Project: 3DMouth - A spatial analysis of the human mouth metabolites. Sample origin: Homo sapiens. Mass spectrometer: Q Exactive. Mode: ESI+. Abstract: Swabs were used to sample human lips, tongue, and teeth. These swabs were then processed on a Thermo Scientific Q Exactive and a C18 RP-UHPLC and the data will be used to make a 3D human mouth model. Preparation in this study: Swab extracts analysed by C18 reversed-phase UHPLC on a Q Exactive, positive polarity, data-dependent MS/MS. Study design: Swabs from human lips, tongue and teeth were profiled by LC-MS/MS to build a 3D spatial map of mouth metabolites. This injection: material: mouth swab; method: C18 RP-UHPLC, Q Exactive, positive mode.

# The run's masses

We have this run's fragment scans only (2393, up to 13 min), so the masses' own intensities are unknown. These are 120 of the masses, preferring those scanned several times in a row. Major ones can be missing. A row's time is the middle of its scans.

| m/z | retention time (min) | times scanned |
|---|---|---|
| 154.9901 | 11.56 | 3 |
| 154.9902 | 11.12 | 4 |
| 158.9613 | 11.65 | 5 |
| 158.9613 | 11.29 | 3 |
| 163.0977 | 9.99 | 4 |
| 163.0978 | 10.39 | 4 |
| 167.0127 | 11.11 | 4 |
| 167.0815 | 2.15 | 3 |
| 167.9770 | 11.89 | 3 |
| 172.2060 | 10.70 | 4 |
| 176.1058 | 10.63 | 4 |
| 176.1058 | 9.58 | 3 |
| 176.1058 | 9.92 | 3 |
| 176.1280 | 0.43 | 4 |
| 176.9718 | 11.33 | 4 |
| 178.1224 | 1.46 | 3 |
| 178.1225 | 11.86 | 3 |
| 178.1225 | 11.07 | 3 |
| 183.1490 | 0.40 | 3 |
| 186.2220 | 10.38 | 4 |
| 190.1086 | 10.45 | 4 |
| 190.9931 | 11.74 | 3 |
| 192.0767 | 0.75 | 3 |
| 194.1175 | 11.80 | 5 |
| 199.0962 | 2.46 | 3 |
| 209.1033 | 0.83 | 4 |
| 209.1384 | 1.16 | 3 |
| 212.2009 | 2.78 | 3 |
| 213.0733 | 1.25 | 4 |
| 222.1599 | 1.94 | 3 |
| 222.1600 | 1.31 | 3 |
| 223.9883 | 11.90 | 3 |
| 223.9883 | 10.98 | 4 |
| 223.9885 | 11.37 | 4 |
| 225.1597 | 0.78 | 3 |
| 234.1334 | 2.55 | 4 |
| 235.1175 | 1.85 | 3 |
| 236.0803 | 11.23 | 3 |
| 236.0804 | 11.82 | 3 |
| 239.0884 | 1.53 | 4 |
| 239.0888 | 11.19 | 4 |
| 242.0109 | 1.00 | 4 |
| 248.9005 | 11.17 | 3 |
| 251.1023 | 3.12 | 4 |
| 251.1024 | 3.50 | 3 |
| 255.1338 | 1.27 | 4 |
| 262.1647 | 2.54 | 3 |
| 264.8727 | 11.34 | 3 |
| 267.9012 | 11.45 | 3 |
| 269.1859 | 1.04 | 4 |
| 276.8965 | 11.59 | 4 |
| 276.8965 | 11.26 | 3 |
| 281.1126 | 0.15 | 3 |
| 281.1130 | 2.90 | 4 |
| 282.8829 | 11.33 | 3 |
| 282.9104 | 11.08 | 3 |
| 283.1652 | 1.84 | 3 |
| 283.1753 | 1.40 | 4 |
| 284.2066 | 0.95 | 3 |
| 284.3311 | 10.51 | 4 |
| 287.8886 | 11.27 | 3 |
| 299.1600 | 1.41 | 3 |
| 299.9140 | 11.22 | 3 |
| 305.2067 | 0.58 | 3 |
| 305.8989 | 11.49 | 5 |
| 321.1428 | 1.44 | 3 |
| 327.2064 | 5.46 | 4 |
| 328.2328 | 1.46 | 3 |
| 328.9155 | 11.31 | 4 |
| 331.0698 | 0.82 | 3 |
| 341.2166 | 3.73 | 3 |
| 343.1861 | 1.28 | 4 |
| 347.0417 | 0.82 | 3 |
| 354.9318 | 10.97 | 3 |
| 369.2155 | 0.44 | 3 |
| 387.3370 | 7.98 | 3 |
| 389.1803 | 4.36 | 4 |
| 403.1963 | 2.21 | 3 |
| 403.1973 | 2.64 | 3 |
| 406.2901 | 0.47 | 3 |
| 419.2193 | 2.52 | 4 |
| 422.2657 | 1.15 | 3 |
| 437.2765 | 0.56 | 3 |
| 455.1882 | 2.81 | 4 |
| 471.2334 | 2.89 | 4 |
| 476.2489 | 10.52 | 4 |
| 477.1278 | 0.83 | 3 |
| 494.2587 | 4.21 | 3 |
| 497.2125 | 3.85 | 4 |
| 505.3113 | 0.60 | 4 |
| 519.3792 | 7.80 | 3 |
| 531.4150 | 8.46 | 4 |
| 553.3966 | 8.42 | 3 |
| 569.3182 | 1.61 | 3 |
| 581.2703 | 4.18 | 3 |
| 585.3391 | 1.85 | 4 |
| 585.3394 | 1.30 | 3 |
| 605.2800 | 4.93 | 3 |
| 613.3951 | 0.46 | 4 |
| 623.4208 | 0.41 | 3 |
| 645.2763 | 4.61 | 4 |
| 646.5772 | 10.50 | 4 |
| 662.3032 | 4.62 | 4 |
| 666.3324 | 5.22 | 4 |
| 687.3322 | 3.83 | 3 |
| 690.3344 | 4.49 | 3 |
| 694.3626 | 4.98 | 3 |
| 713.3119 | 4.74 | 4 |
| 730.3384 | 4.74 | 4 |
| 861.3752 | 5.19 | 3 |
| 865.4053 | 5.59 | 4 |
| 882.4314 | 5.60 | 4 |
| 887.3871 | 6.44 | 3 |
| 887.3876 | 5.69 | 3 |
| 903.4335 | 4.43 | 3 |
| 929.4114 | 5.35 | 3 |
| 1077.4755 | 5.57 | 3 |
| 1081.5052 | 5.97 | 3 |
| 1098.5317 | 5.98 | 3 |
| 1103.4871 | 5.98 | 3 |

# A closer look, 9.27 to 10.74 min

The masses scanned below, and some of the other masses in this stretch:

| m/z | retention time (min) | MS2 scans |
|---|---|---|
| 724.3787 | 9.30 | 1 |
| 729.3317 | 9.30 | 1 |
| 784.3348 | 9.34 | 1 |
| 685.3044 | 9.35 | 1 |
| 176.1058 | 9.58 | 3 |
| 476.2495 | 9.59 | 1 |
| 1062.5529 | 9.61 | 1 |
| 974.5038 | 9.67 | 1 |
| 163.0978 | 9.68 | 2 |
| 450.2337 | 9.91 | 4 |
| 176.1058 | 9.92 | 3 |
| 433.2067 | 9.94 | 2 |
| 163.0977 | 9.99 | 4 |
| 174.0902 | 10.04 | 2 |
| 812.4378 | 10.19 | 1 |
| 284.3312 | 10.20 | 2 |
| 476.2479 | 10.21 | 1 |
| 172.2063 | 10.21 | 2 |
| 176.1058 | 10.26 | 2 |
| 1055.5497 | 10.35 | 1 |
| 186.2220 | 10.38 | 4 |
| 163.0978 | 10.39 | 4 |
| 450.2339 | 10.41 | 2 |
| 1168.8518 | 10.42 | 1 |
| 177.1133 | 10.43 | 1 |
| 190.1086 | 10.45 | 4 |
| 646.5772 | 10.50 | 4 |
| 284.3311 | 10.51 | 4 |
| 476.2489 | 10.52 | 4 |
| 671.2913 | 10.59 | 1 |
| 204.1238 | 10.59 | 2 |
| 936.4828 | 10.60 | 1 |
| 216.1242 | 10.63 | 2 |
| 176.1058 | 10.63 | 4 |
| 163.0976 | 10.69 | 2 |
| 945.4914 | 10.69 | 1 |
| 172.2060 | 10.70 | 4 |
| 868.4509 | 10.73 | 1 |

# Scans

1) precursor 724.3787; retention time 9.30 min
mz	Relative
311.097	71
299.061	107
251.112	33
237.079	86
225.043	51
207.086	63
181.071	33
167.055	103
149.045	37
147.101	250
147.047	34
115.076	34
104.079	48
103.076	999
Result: Ranked ion formulas (unconfirmed): C33H58NO16+ 0.16; C30H62NO16S+ 0.12.

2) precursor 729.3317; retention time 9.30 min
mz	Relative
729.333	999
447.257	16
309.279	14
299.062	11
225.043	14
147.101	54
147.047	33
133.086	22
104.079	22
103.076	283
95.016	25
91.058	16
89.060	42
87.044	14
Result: Small ions: 89.060 C4H9O2+.

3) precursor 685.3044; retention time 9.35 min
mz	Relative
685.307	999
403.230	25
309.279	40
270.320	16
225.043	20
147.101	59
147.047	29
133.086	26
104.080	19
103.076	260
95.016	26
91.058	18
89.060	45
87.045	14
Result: Small ions: 89.060 C4H9O2+, 87.045 C4H7O2+. Commonly read as 89.060 (polyethylene glycol unit), though other structures fit.

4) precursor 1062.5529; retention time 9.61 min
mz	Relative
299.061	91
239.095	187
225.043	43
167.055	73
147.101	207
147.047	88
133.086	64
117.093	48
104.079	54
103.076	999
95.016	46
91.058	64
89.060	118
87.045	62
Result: Small ions: 89.060 C4H9O2+, 87.045 C4H7O2+.

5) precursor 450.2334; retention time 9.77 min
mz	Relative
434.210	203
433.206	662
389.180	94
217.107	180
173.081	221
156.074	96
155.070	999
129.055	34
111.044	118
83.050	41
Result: Likely 1,4,7,14,17,20-hexaoxacyclohexacosane-8,13,21,26-tetrone, O=C1CCCCC(=O)OCCOCCOC(=O)CCCCC(=O)OCCOCCO1 (C20H32O10, [M+NH4]+).
Peak formulas, by exact mass:
- 83.050 C5H7O+
- 111.044 C6H7O2+
- 173.081 C8H13O4+
- 217.107 C10H17O5+
- 389.180 C18H29O9+ loss of C2H7NO
- 433.206 C20H33O10+ loss of NH3
Possible structures for C20H32O10 [M+NH4]+ (probability):
- 74% 1,4,7,14,17,20-hexaoxacyclohexacosane-8,13,21,26-tetrone, O=C1CCCCC(=O)OCCOCCOC(=O)CCCCC(=O)OCCOCCO1
- 26% something else

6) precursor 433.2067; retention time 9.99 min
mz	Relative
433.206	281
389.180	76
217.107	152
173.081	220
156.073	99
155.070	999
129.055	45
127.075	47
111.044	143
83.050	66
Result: Tentatively 1,4,7,14,17,20-hexaoxacyclohexacosane-8,13,21,26-tetrone, O=C1CCCCC(=O)OCCOCCOC(=O)CCCCC(=O)OCCOCCO1 (C20H32O10, [M+H]+).
Peak formulas, by exact mass:
- 83.050 C5H7O+
- 111.044 C6H7O2+
- 127.075 C7H11O2+
- 129.055 C6H9O3+
- 173.081 C8H13O4+
- 217.107 C10H17O5+
- 389.180 C18H29O9+ loss of C2H4O
- 433.206 C20H33O10+ (precursor)
Possible structures for C20H32O10 [M+H]+ (probability):
- 67% 1,4,7,14,17,20-hexaoxacyclohexacosane-8,13,21,26-tetrone, O=C1CCCCC(=O)OCCOCCOC(=O)CCCCC(=O)OCCOCCO1
- 33% something else

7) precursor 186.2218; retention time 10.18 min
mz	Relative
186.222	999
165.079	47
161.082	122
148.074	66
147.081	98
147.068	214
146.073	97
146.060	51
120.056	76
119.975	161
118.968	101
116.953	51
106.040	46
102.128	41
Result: Ion formula probably C12H28N+. Possibly formed in the source.

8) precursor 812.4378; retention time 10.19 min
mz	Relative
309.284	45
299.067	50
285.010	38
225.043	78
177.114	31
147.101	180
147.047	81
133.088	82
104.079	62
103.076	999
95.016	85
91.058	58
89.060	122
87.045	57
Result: Small ions: 89.060 C4H9O2+, 87.045 C4H7O2+.

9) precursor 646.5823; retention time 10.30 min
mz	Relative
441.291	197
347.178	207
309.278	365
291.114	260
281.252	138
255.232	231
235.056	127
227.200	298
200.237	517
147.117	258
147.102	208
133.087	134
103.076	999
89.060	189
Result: Ion formula probably C41H76NO4+.
Peak formulas, by exact mass:
- 103.076 C5H11O2+
- 147.102 C7H15O3+
- 147.117 C11H15+
- 200.237 C13H30N+
- 227.200 C14H27O2+
- 255.232 C16H31O2+
- 309.278 C20H37O2+

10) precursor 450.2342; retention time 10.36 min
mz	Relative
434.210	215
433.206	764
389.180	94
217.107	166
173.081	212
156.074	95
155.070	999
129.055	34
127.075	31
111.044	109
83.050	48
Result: Likely 1,4,7,14,17,20-hexaoxacyclohexacosane-8,13,21,26-tetrone, O=C1CCCCC(=O)OCCOCCOC(=O)CCCCC(=O)OCCOCCO1 (C20H32O10, [M+NH4]+). Likely class: Carboxylic acids and derivatives.
Peak formulas, by exact mass:
- 83.050 C5H7O+
- 111.044 C6H7O2+
- 173.081 C8H13O4+
- 217.107 C10H17O5+
- 389.180 C18H29O9+ loss of C2H7NO
- 433.206 C20H33O10+ loss of NH3
Possible structures for C20H32O10 [M+NH4]+ (probability):
- 74% 1,4,7,14,17,20-hexaoxacyclohexacosane-8,13,21,26-tetrone, O=C1CCCCC(=O)OCCOCCOC(=O)CCCCC(=O)OCCOCCO1
- 26% something else

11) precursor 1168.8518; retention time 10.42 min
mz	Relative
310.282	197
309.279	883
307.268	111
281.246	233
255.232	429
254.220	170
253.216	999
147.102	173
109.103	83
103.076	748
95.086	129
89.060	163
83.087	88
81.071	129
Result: Small ions: 109.103 C8H13+, 89.060 C4H9O2+, 83.087 C6H11+, 81.071 C6H9+. Commonly read as 89.060 (polyethylene glycol unit), though other structures fit.

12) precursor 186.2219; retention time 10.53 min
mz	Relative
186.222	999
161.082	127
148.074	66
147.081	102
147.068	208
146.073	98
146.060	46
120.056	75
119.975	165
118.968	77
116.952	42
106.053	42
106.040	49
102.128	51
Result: Ion formula probably C12H28N+. Possibly formed in the source.

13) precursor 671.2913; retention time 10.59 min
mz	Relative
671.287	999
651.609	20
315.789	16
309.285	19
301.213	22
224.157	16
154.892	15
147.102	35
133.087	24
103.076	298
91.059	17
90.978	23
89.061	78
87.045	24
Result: Small ions: 89.061 C4H9O2+, 87.045 C4H7O2+. Commonly read as 89.061 (polyethylene glycol unit), though other structures fit.

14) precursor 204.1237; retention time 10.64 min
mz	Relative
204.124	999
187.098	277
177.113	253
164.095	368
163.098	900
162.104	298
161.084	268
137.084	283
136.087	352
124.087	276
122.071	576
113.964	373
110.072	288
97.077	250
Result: Composition C10H14N5+; not identified further. A better scan would help confirm this.
Peak formulas, by exact mass:
- 97.077 C5H9N2+
- 110.072 C5H8N3+ loss of C5H6N2
- 122.071 C6H8N3+ loss of C4H6N2
- 124.087 C6H10N3+ loss of C4H4N2
- 136.087 C7H10N3+ loss of C3H4N2
- 137.084 C6H9N4+ loss of C4H5N
- 161.084 C8H9N4+ loss of C2H5N
- 162.104 C9H12N3+ loss of CH2N2
- 163.098 C8H11N4+ loss of C2H3N
- 164.095 C7H10N5+ loss of C3H4
- 187.098 C10H11N4+ loss of NH3
- 204.124 C10H14N5+ (precursor)

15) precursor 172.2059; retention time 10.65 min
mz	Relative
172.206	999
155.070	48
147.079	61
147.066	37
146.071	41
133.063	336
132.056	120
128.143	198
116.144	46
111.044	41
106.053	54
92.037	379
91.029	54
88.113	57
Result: Ion formula probably C11H26N+. A better scan would help confirm this.

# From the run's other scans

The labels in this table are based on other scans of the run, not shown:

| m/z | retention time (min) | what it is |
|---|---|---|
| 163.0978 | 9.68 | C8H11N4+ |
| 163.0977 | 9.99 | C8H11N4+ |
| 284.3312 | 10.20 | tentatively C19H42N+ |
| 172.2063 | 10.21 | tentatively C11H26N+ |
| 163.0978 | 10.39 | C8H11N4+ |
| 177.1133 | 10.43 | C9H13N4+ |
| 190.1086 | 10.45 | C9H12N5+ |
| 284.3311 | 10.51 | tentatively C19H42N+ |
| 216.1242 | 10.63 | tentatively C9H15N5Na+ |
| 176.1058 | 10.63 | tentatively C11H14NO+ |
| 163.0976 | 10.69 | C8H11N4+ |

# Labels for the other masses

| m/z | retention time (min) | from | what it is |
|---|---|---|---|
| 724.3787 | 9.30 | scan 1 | not assigned |
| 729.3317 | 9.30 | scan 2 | not assigned |
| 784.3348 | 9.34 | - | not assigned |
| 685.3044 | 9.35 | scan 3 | not assigned |
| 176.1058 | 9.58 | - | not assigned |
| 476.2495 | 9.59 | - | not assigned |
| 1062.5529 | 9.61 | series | probably an ethoxylated polymer, in a series with steps of C2H4O |
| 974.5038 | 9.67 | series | probably an ethoxylated polymer, in a series with steps of C2H4O |
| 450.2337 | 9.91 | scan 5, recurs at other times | likely 1,4,7,14,17,20-hexaoxacyclohexacosane-8,13,21,26-tetrone, C20H32O10 [M+NH4]+, usually a lab contaminant (perhaps background, or a peak's tail) |
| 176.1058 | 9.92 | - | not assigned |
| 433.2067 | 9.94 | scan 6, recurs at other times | tentatively 1,4,7,14,17,20-hexaoxacyclohexacosane-8,13,21,26-tetrone, C20H32O10 [M+H]+, usually a lab contaminant (perhaps background, or a peak's tail) |
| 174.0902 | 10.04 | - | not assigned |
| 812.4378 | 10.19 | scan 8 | not assigned |
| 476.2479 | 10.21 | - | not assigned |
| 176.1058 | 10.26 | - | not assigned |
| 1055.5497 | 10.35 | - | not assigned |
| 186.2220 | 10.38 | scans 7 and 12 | tentatively C12H28N+ |
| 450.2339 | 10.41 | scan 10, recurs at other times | likely 1,4,7,14,17,20-hexaoxacyclohexacosane-8,13,21,26-tetrone, C20H32O10 [M+NH4]+, usually a lab contaminant (perhaps background, or a peak's tail) |
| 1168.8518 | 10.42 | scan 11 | not assigned |
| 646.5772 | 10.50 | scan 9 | tentatively C41H76NO4+ |
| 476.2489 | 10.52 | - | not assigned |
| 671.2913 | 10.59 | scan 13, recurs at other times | not assigned (perhaps background, or a peak's tail) |
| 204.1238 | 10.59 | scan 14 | probably C10H14N5+ |
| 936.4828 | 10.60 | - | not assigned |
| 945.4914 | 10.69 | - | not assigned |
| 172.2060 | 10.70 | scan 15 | tentatively C11H26N+ |
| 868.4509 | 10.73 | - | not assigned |